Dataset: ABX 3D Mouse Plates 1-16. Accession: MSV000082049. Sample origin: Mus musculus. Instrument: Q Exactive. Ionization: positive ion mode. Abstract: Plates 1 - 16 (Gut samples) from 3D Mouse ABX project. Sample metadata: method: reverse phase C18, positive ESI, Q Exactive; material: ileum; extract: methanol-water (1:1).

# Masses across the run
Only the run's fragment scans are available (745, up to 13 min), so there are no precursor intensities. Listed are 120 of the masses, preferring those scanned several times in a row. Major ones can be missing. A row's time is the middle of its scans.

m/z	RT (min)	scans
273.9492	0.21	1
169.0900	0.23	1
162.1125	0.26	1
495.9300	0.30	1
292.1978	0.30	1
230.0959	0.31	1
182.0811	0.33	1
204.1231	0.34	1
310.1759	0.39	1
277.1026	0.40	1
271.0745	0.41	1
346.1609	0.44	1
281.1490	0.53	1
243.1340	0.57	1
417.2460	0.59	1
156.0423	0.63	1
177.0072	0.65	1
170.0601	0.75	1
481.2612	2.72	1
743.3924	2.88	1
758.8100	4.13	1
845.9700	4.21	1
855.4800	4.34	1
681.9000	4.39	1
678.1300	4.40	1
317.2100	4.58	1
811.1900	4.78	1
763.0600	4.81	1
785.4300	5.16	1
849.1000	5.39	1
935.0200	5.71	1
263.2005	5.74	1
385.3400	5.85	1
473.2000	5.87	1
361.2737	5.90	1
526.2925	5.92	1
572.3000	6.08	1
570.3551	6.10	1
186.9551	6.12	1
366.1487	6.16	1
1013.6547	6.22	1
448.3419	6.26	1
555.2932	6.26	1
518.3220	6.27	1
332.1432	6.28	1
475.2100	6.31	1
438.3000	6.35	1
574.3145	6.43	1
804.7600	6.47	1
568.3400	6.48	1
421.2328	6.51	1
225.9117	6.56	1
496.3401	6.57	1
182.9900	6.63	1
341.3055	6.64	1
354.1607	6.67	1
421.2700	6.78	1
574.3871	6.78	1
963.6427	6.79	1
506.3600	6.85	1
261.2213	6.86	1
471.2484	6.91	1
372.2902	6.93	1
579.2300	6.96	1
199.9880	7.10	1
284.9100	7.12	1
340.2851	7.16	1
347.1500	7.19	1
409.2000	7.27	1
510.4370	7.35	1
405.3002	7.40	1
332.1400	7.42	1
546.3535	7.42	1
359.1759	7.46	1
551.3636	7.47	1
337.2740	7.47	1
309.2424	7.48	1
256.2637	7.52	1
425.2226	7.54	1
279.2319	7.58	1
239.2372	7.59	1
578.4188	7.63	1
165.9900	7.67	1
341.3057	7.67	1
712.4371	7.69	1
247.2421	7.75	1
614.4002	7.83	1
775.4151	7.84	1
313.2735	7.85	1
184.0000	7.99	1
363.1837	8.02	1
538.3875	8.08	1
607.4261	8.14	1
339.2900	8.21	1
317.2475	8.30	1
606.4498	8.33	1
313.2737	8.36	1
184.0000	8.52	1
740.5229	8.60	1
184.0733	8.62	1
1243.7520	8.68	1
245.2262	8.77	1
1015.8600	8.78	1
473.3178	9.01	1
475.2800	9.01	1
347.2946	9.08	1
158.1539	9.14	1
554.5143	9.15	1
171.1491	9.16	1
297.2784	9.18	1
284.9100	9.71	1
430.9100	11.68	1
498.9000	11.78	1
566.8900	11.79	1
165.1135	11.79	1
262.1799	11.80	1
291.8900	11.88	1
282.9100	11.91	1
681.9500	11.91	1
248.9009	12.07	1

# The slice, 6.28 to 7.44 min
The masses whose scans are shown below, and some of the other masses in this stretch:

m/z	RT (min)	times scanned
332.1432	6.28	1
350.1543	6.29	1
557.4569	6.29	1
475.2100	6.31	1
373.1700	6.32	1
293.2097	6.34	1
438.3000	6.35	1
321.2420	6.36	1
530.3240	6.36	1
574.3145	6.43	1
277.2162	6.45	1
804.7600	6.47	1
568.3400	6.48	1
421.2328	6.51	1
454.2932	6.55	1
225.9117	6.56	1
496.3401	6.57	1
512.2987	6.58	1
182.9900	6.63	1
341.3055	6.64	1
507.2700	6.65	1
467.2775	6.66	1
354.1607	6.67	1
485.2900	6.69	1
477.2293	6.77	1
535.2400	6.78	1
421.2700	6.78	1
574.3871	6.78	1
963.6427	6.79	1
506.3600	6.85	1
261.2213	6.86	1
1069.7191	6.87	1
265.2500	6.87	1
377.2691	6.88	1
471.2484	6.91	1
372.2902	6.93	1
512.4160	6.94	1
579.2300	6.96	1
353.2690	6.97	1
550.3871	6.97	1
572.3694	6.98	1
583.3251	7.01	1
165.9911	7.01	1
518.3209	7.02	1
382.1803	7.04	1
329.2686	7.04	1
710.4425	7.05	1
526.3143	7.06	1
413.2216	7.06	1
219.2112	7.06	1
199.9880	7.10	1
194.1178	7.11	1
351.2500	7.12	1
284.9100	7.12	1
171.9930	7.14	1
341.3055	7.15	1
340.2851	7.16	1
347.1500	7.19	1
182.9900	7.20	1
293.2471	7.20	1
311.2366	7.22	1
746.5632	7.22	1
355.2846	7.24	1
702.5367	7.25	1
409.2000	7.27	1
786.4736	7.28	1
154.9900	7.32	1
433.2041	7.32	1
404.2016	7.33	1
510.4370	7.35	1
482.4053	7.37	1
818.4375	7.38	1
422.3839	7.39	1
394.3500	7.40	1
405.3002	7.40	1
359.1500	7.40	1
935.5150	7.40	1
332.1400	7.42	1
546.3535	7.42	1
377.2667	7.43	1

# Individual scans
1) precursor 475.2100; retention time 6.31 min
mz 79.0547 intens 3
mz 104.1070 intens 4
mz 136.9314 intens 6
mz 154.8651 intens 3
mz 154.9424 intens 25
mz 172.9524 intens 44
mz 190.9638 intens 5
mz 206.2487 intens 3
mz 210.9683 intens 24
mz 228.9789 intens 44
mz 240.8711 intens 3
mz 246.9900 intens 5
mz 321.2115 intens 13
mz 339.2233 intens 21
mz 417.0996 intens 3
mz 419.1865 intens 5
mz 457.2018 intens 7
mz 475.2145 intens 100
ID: By mass alone: 104.1070 C5H14NO+, 79.0547 C6H7+. No confident formula. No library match.

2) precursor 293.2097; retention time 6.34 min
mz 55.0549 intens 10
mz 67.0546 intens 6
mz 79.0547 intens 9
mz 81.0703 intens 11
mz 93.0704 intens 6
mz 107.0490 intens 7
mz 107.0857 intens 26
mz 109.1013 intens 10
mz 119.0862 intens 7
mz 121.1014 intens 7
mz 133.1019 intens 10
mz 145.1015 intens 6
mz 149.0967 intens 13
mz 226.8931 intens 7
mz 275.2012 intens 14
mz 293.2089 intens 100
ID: [M+H]+ of C18H28O3. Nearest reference: FA 18:4;O; the fit is partial.
Peak assignments: 293.2089: precursor; 275.2012: C18H27O2+ (loss of H2O); 149.0967: C10H13O+; 145.1015: C11H13+; 133.1019: C10H13+; 121.1014: C9H13+; 119.0862: C9H11+; 109.1013: C8H13+; 107.0857: C8H11+; 107.0490: C7H7O+; 93.0704: C7H9+; 81.0703: C6H9+; 79.0547: C6H7+; 67.0546: C5H7+; 55.0549: C4H7+

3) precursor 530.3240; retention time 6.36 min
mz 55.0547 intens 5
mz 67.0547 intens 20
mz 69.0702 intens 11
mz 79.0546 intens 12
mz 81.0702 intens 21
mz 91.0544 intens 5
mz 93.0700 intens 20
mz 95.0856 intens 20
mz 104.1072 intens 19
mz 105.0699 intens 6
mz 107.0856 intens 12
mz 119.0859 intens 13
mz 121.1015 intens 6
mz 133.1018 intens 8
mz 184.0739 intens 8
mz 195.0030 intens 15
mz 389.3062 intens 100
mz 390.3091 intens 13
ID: Ion formula C27H49NO7P+; adduct and structure open. Likely class: Glycerophospholipids.
Peak assignments: 389.3062: C25H41O3+; 184.0739: C5H15NO4P+; 133.1018: C10H13+; 121.1015: C9H13+; 119.0859: C9H11+; 107.0856: C8H11+; 105.0699: C8H9+; 104.1072: C5H14NO+; 95.0856: C7H11+; 93.0700: C7H9+; 91.0544: C7H7+; 81.0702: C6H9+; 79.0546: C6H7+; 69.0702: C5H9+; 67.0547: C5H7+; 55.0547: C4H7+

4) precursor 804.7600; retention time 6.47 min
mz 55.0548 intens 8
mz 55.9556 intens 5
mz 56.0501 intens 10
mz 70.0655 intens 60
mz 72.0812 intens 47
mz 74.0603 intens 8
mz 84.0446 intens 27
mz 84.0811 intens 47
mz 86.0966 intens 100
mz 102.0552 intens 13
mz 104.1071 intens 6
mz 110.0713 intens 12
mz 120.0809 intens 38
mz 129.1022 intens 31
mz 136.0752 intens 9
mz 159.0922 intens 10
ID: By mass alone: 159.0922 C10H11N2+, 129.1022 C6H13N2O+, 120.0809 C8H10N+, 110.0713 C5H8N3+, 104.1071 C5H14NO+, 102.0552 C4H8NO2+, 86.0966 C5H12N+, 84.0811 C5H10N+, 84.0446 C4H6NO+, 74.0603 C3H8NO+, 72.0812 C4H10N+, 70.0655 C4H8N+, 56.0501 C3H6N+, 55.0548 C4H7+. Commonly read as 120.0809 (phenylalanine immonium), 86.0966 (leucine or isoleucine immonium), 84.0811 (lysine or pipecolate immonium), though other structures fit. No confident formula. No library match.

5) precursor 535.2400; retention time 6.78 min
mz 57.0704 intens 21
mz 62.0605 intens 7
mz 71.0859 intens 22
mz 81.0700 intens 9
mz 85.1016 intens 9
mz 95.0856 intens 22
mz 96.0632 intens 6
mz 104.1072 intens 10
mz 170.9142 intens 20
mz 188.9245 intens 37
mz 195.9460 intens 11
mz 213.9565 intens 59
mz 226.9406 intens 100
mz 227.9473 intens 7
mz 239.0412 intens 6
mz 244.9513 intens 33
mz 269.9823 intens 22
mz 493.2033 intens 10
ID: By mass alone: 104.1072 C5H14NO+, 95.0856 C7H11+, 85.1016 C6H13+, 81.0700 C6H9+, 71.0859 C5H11+, 62.0605 C2H8NO+, 57.0704 C4H9+. No confident formula. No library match.

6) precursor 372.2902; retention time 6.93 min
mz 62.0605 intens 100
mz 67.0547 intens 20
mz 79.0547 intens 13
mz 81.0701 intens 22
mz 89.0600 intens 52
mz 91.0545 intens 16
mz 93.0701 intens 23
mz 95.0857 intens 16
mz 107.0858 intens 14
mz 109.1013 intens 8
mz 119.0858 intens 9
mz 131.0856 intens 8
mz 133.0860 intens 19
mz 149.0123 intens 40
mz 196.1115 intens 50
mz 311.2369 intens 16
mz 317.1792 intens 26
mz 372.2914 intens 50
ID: Fragments are those of a N-acylethanolamine. Mass fits NAE 22:6, C24H37NO2, as [M+H]+.
Peak assignments: 372.2914: precursor; 311.2369: C22H31O+ (loss of C2H7NO); 196.1115: C14H14N+; 131.0856: C10H11+; 119.0858: C9H11+; 109.1013: C8H13+; 107.0858: C8H11+; 95.0857: C7H11+; 93.0701: C7H9+; 91.0545: C7H7+; 81.0701: C6H9+; 79.0547: C6H7+; 67.0547: C5H7+; 62.0605: C2H8NO+

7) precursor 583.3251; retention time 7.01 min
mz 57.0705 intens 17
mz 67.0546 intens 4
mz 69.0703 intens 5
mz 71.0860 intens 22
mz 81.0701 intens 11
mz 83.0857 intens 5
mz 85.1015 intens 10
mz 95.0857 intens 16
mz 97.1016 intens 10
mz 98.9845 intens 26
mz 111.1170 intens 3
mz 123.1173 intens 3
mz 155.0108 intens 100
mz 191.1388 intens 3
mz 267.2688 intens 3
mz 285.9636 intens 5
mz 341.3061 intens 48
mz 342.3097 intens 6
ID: Likely the lipid LPI 18:0 (C27H53O12P, [M+H-H2O]+).
Peak assignments: 341.3061: C21H41O3+; 155.0108: C3H8O5P+; 98.9845: H4O4P+; 97.1016: C7H13+; 95.0857: C7H11+; 85.1015: C6H13+; 83.0857: C6H11+; 81.0701: C6H9+; 71.0860: C5H11+; 69.0703: C5H9+; 57.0705: C4H9+

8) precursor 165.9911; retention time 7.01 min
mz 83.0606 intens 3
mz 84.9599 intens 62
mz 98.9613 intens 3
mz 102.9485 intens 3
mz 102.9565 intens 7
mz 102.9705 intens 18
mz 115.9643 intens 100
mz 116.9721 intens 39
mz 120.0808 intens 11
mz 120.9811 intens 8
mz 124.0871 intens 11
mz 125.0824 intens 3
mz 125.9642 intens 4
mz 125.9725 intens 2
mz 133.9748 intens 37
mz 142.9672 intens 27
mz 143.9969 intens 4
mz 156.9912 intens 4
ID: Reads as inorganic or metal-containing ion.

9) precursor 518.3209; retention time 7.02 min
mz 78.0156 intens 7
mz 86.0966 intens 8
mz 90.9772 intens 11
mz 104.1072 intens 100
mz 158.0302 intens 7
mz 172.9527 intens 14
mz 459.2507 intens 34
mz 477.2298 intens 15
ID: A weak lead: LPC 16:0, C24H50NO7P, [M+Na]+.
Peak assignments: 459.2507: C21H41NaO7P+ (loss of C3H9N); 104.1072: C5H14NO+; 86.0966: C5H12N+

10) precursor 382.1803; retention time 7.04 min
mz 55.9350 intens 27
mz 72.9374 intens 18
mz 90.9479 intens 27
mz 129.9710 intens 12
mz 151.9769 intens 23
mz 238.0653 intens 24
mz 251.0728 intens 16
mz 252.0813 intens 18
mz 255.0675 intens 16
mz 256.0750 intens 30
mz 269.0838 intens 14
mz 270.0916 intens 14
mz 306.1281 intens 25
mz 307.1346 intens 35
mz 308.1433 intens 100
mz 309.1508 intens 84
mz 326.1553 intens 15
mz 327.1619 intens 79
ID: Probably not a sample metabolite as such: iron adduct ion, FeC16H37NO3Cl+.

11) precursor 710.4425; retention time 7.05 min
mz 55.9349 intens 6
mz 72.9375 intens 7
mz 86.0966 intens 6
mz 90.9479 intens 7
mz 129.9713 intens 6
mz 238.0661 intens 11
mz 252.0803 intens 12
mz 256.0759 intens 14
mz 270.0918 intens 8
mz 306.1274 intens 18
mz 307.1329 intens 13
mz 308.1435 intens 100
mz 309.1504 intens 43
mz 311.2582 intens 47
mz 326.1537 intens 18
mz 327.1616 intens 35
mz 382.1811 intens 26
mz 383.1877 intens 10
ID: By mass alone: 86.0966 C5H12N+. Formula candidates: C45H60NO6+, score 0.32. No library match.

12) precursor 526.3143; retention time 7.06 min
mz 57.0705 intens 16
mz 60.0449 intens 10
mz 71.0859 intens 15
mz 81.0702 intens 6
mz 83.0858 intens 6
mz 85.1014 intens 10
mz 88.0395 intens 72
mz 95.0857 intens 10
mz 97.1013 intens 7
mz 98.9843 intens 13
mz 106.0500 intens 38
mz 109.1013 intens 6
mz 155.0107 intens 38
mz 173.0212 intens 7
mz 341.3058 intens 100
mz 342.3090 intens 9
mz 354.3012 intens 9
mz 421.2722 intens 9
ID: A weak lead: LPS 18:0, C24H48NO9P, [M+H]+.
Peak assignments: 421.2722: C21H42O6P+; 354.3012: C21H40NO3+; 341.3058: C21H41O3+; 173.0212: C3H10O6P+; 155.0107: C3H8O5P+; 109.1013: C8H13+; 106.0500: C3H8NO3+; 98.9843: H4O4P+; 97.1013: C7H13+; 95.0857: C7H11+; 88.0395: C3H6NO2+; 85.1014: C6H13+; 83.0858: C6H11+; 81.0702: C6H9+; 71.0859: C5H11+; 60.0449: C2H6NO+; 57.0705: C4H9+

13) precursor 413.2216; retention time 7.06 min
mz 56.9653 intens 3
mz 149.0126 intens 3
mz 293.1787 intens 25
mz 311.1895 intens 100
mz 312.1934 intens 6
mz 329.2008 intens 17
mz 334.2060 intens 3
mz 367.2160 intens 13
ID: Losses from the precursor: CH2O2 to 367.2160. Formula candidates: C19H33N4O4S+, score 0.47. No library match.

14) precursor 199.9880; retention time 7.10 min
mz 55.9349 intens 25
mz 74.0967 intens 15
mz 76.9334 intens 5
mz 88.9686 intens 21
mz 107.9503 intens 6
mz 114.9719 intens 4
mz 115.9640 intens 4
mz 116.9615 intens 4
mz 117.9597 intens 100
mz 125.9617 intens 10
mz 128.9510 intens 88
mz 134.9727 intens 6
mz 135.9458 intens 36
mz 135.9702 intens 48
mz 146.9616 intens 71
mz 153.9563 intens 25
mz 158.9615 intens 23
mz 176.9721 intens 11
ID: Reads as inorganic or metal-containing ion.

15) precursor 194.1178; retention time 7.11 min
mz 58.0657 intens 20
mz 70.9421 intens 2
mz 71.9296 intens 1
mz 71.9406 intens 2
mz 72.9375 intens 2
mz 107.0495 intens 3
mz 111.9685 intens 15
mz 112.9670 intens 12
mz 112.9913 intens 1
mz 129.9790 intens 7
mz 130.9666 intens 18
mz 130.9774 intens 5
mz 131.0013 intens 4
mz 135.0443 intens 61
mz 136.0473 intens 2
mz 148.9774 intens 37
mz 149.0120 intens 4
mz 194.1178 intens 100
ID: Likely formula C11H16NO2 ([M]+, ion C11H16NO2+).

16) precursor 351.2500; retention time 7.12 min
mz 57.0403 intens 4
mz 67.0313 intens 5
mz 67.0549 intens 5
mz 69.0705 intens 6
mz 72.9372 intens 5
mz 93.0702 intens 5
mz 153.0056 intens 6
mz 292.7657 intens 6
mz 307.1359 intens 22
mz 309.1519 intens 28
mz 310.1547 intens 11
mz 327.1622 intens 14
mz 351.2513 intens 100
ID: Ion formula C19H36NaO4+; adduct and structure open. This ion alone may not settle the call.

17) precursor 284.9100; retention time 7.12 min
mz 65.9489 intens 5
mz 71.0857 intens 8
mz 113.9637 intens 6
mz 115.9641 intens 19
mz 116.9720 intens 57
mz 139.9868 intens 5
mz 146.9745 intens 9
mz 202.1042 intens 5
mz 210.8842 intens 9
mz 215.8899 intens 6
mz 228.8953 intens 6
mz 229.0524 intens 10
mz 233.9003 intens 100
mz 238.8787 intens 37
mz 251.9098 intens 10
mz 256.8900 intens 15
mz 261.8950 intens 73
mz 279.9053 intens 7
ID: Reads as inorganic or metal-containing ion.

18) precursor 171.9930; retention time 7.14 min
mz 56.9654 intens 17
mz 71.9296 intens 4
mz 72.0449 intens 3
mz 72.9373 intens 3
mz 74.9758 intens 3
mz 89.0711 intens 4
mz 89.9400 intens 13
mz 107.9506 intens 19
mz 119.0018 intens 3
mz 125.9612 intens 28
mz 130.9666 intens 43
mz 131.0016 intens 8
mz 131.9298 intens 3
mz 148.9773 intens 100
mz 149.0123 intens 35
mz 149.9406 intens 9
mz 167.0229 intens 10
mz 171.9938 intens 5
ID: Reads as inorganic or metal-containing ion.

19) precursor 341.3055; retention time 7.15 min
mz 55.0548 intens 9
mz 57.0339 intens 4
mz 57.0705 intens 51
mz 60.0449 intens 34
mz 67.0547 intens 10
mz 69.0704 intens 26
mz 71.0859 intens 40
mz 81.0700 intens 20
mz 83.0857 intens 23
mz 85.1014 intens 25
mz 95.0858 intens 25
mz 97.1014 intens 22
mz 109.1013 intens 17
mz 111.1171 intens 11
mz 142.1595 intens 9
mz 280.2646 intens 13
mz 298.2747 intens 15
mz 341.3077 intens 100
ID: By mass alone: 111.1171 C8H15+, 109.1013 C8H13+, 97.1014 C7H13+, 95.0858 C7H11+, 85.1014 C6H13+, 83.0857 C6H11+, 81.0700 C6H9+, 71.0859 C5H11+, 69.0704 C5H9+, 67.0547 C5H7+, 60.0449 C2H6NO+, 57.0705 C4H9+, 57.0339 C3H5O+, 55.0548 C4H7+. No confident formula. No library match.

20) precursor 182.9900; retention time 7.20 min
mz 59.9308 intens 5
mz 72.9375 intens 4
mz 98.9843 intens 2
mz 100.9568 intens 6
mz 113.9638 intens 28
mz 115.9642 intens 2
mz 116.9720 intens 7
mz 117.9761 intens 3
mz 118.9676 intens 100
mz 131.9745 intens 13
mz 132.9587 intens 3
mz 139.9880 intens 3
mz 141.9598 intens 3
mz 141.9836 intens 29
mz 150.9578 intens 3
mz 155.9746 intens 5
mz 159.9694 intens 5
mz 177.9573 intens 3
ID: Reads as inorganic or metal-containing ion.

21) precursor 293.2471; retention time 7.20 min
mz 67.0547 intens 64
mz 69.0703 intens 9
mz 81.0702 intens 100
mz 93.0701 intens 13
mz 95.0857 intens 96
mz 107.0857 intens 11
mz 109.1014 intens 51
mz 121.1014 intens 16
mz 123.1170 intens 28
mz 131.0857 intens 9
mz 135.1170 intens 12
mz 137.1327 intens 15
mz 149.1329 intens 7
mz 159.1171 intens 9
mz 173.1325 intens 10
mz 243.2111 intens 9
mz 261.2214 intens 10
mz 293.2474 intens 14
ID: A weak lead: FA 18:3 methyl ester, C19H32O2, [M+H]+.
Peak assignments: 293.2474: precursor; 261.2214: C18H29O+ (loss of CH4O); 243.2111: C18H27+; 159.1171: C12H15+; 149.1329: C11H17+; 137.1327: C10H17+; 135.1170: C10H15+; 131.0857: C10H11+; 123.1170: C9H15+; 121.1014: C9H13+; 109.1014: C8H13+; 107.0857: C8H11+; 95.0857: C7H11+; 93.0701: C7H9+; 81.0702: C6H9+; 69.0703: C5H9+; 67.0547: C5H7+

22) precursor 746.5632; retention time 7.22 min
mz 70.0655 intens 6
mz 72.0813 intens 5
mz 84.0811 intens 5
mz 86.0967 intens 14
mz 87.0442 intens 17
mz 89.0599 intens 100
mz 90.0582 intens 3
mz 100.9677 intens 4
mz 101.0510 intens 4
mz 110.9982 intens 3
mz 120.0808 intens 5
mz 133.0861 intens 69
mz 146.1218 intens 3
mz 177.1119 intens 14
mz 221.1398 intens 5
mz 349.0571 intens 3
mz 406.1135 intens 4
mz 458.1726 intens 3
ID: Likely formula C37H76O13 ([M+NH4]+, ion C37H80NO13+). Likely class: Organooxygen compounds.
Ranked candidates for C37H76O13 [M+NH4]+: 0.46 CCCCCCCCCCCCCOCCOCCOCCOCCOCCOCCOCCOCCOCCOCCOCCOCCO; 0.04 CC(C)CCCCCCCCCCOCCOCCOCCOCCOCCOCCOCCOCCOCCOCCOCCOCCO; 0.50 other
Peak assignments: 177.1119: C8H17O4+; 133.0861: C6H13O3+; 89.0599: C4H9O2+; 87.0442: C4H7O2+

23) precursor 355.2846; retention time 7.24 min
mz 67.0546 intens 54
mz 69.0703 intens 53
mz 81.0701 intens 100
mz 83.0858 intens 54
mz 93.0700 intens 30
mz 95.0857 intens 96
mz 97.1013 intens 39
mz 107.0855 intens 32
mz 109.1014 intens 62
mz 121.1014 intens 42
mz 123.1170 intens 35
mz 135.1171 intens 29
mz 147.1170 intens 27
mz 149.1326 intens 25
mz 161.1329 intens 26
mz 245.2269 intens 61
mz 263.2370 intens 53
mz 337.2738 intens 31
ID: Likely formula C21H38O4 ([M+H]+, ion C21H39O4+).
Peak assignments: 337.2738: C21H37O3+ (loss of H2O); 263.2370: C18H31O+ (loss of C3H8O3); 245.2269: C18H29+; 161.1329: C12H17+; 149.1326: C11H17+; 147.1170: C11H15+; 135.1171: C10H15+; 123.1170: C9H15+; 121.1014: C9H13+; 109.1014: C8H13+; 107.0855: C8H11+; 97.1013: C7H13+; 95.0857: C7H11+; 93.0700: C7H9+; 83.0858: C6H11+; 81.0701: C6H9+; 69.0703: C5H9+; 67.0546: C5H7+

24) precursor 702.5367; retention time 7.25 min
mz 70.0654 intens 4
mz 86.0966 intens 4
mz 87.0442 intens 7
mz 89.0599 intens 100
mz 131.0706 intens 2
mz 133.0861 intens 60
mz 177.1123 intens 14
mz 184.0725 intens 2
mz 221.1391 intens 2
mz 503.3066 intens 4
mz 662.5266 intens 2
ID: Ion formula probably C35H76NO12+.
Ranked candidates for C35H72O12 [M+NH4]+: 0.41 CCCCCCCCCCCCCOCCOCCOCCOCCOCCOCCOCCOCCOCCOCCOCCO; 0.59 other
Peak assignments: 177.1123: C8H17O4+; 133.0861: C6H13O3+; 89.0599: C4H9O2+; 87.0442: C4H7O2+

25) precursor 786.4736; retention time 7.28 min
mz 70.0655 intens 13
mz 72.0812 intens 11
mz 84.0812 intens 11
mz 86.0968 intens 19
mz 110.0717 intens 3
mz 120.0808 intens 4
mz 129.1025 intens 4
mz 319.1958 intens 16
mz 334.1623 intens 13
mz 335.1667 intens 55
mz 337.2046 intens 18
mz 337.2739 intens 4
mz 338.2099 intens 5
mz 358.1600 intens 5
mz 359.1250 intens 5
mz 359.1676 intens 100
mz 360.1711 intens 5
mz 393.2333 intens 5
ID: By mass alone: 86.0968 C5H12N+, 84.0812 C5H10N+, 72.0812 C4H10N+, 70.0655 C4H8N+. Commonly read as 86.0968 (leucine or isoleucine immonium), though other structures fit. No confident formula. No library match.

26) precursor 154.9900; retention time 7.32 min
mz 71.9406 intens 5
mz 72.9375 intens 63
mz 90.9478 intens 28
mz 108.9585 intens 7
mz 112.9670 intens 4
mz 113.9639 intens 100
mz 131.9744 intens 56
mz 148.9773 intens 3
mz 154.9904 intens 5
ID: Reads as inorganic or metal-containing ion.

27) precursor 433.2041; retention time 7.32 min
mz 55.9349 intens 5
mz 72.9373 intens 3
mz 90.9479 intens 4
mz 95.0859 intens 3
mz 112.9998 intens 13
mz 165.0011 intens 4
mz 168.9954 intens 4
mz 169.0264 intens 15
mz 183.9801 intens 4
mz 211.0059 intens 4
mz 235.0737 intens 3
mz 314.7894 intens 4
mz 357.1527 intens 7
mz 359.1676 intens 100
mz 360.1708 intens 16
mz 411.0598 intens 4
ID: Formula candidates: C18H34NaO10+, score 0.35. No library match.

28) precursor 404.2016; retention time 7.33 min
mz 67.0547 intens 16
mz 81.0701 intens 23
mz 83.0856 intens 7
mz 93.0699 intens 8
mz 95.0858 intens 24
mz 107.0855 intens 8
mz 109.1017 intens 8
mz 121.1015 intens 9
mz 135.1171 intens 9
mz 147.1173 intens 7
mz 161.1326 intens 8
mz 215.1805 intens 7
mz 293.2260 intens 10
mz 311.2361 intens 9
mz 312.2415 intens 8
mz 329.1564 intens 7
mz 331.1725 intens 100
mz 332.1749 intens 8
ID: By mass alone: 161.1326 C12H17+, 147.1173 C11H15+, 135.1171 C10H15+, 121.1015 C9H13+, 109.1017 C8H13+, 107.0855 C8H11+, 95.0858 C7H11+, 93.0699 C7H9+, 83.0856 C6H11+, 81.0701 C6H9+, 67.0547 C5H7+. No confident formula. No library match.

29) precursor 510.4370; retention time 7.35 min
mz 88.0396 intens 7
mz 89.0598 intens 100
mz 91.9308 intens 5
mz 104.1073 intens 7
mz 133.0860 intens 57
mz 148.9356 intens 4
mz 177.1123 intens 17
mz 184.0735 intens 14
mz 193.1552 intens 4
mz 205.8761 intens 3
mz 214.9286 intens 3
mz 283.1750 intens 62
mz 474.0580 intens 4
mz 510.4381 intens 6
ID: Likely formula C27H56O7 ([M+NH4]+, ion C27H60NO7+).
Ranked candidates for C27H56O7 [M+NH4]+: 0.36 CCCCCCCCCCCCCCCOCCOCCOCCOCCOCCOCCO; 0.07 CCCCCCCCCCCCCC(C)OCCOCCOCCOCCOCCOCCO (in silico); 0.57 other
Peak assignments: 510.4381: precursor; 283.1750: C12H27O7+

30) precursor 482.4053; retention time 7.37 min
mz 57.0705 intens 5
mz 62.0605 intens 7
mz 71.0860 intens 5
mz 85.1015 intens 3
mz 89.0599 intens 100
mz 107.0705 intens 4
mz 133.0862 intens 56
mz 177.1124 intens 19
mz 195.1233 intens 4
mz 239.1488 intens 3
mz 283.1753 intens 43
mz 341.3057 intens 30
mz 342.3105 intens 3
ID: Likely formula C25H52O7 ([M+NH4]+, ion C25H56NO7+). Likely class: Organooxygen compounds.
Ranked candidates for C25H52O7 [M+NH4]+: 0.27 CCCCCCCCCCCCCOCCOCCOCCOCCOCCOCCO; 0.08 CCCCCCCCCCCC(C)OCCOCCOCCOCCOCCOCCO (in silico); 0.65 other
Peak assignments: 283.1753: C12H27O7+; 195.1233: C8H19O5+; 71.0860: C5H11+; 57.0705: C4H9+

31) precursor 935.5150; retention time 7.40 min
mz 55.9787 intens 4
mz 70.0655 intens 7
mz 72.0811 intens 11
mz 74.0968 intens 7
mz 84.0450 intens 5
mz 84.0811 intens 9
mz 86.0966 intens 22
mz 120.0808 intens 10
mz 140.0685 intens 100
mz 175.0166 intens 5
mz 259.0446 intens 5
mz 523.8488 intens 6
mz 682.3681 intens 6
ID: By mass alone: 120.0808 C8H10N+, 86.0966 C5H12N+, 84.0811 C5H10N+, 84.0450 C4H6NO+, 74.0968 C4H12N+, 72.0811 C4H10N+, 70.0655 C4H8N+. Commonly read as 86.0966 (leucine or isoleucine immonium), though other structures fit. No confident formula. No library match.

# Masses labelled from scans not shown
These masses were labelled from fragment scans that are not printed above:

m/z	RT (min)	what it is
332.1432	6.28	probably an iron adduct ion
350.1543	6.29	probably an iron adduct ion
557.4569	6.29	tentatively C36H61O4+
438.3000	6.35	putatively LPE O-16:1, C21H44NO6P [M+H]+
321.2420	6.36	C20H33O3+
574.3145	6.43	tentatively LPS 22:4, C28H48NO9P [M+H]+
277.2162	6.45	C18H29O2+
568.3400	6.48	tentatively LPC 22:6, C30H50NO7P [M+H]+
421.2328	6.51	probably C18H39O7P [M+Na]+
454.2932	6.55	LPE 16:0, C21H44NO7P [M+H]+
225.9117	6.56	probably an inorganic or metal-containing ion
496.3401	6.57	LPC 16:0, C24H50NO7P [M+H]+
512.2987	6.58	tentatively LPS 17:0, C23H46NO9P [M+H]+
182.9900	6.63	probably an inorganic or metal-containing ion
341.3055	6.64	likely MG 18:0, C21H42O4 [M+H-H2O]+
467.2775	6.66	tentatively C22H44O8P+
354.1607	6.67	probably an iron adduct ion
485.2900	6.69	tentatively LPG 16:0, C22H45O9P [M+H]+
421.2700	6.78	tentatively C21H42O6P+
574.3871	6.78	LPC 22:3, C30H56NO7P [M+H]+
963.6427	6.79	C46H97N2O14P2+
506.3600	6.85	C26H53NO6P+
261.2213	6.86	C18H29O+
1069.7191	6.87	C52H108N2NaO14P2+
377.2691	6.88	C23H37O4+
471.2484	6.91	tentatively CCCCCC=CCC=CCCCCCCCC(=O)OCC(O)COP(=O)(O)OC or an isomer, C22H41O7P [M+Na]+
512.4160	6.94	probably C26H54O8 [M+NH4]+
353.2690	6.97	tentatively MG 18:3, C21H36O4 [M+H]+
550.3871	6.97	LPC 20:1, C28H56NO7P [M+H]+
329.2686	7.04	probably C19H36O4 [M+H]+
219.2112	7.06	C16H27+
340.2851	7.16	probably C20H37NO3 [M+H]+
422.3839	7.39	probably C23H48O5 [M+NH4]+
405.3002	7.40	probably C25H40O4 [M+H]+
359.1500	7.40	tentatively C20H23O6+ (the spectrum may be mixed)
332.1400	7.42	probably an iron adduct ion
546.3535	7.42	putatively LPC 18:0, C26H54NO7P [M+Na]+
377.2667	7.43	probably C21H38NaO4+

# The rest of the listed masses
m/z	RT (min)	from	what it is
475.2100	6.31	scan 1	no label
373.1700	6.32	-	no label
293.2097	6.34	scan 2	tentatively FA 18:4;O or an isomer, C18H28O3 [M+H]+
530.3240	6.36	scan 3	C27H49NO7P+
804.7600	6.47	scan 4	no label
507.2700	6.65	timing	probably [M+Na]+ of the molecule that gives 485.2900 (tentatively LPG 16:0)
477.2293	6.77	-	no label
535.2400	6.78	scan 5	no label
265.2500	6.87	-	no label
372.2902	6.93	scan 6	NAE 22:6, C24H37NO2 [M+H]+
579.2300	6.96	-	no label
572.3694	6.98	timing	probably [M+Na]+ of the molecule that gives 550.3871 (LPC 20:1)
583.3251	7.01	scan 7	likely LPI 18:0, C27H53O12P [M+H-H2O]+
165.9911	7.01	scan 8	probably an inorganic or metal-containing ion
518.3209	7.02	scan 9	tentatively LPC 16:0, C24H50NO7P [M+Na]+
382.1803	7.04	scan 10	probably an iron adduct ion
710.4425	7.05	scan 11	no label
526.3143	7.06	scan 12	tentatively LPS 18:0, C24H48NO9P [M+H]+
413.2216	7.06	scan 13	no label
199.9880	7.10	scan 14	probably an inorganic or metal-containing ion
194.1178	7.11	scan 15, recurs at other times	probably C11H16NO2 [M]+ (perhaps background, or a peak's tail)
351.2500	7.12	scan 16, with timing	probably [M+Na]+ of the molecule that gives 329.2686 (C19H36O4)
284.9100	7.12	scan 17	probably an inorganic or metal-containing ion
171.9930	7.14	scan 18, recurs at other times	probably an inorganic or metal-containing ion (perhaps background, or a peak's tail)
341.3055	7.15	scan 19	no label
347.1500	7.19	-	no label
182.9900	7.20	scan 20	probably an inorganic or metal-containing ion
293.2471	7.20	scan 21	tentatively FA 18:3 methyl ester, C19H32O2 [M+H]+
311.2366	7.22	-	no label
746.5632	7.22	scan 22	probably C37H76O13 [M+NH4]+
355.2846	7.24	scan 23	probably C21H38O4 [M+H]+
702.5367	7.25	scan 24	tentatively C35H76NO12+
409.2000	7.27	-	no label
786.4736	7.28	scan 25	no label
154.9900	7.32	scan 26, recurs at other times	probably an inorganic or metal-containing ion (perhaps background, or a peak's tail)
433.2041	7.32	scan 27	no label
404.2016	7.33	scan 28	no label
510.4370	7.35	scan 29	probably C27H56O7 [M+NH4]+
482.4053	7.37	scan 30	probably C25H52O7 [M+NH4]+
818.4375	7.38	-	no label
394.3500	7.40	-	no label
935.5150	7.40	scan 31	no label

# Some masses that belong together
- At 6.69 min, 2 masses probably come from one molecule, tentatively LPG 16:0 (C22H45O9P): 485.2900 [M+H]+ and 507.2700 [M+Na]+.
- At 6.97 min, 2 masses probably come from one molecule, LPC 20:1 (C28H56NO7P): 550.3871 [M+H]+ and 572.3694 [M+Na]+.
- At 7.04 min, 2 masses probably come from one molecule, C19H36O4: 329.2686 [M+H]+ and 351.2500 [M+Na]+.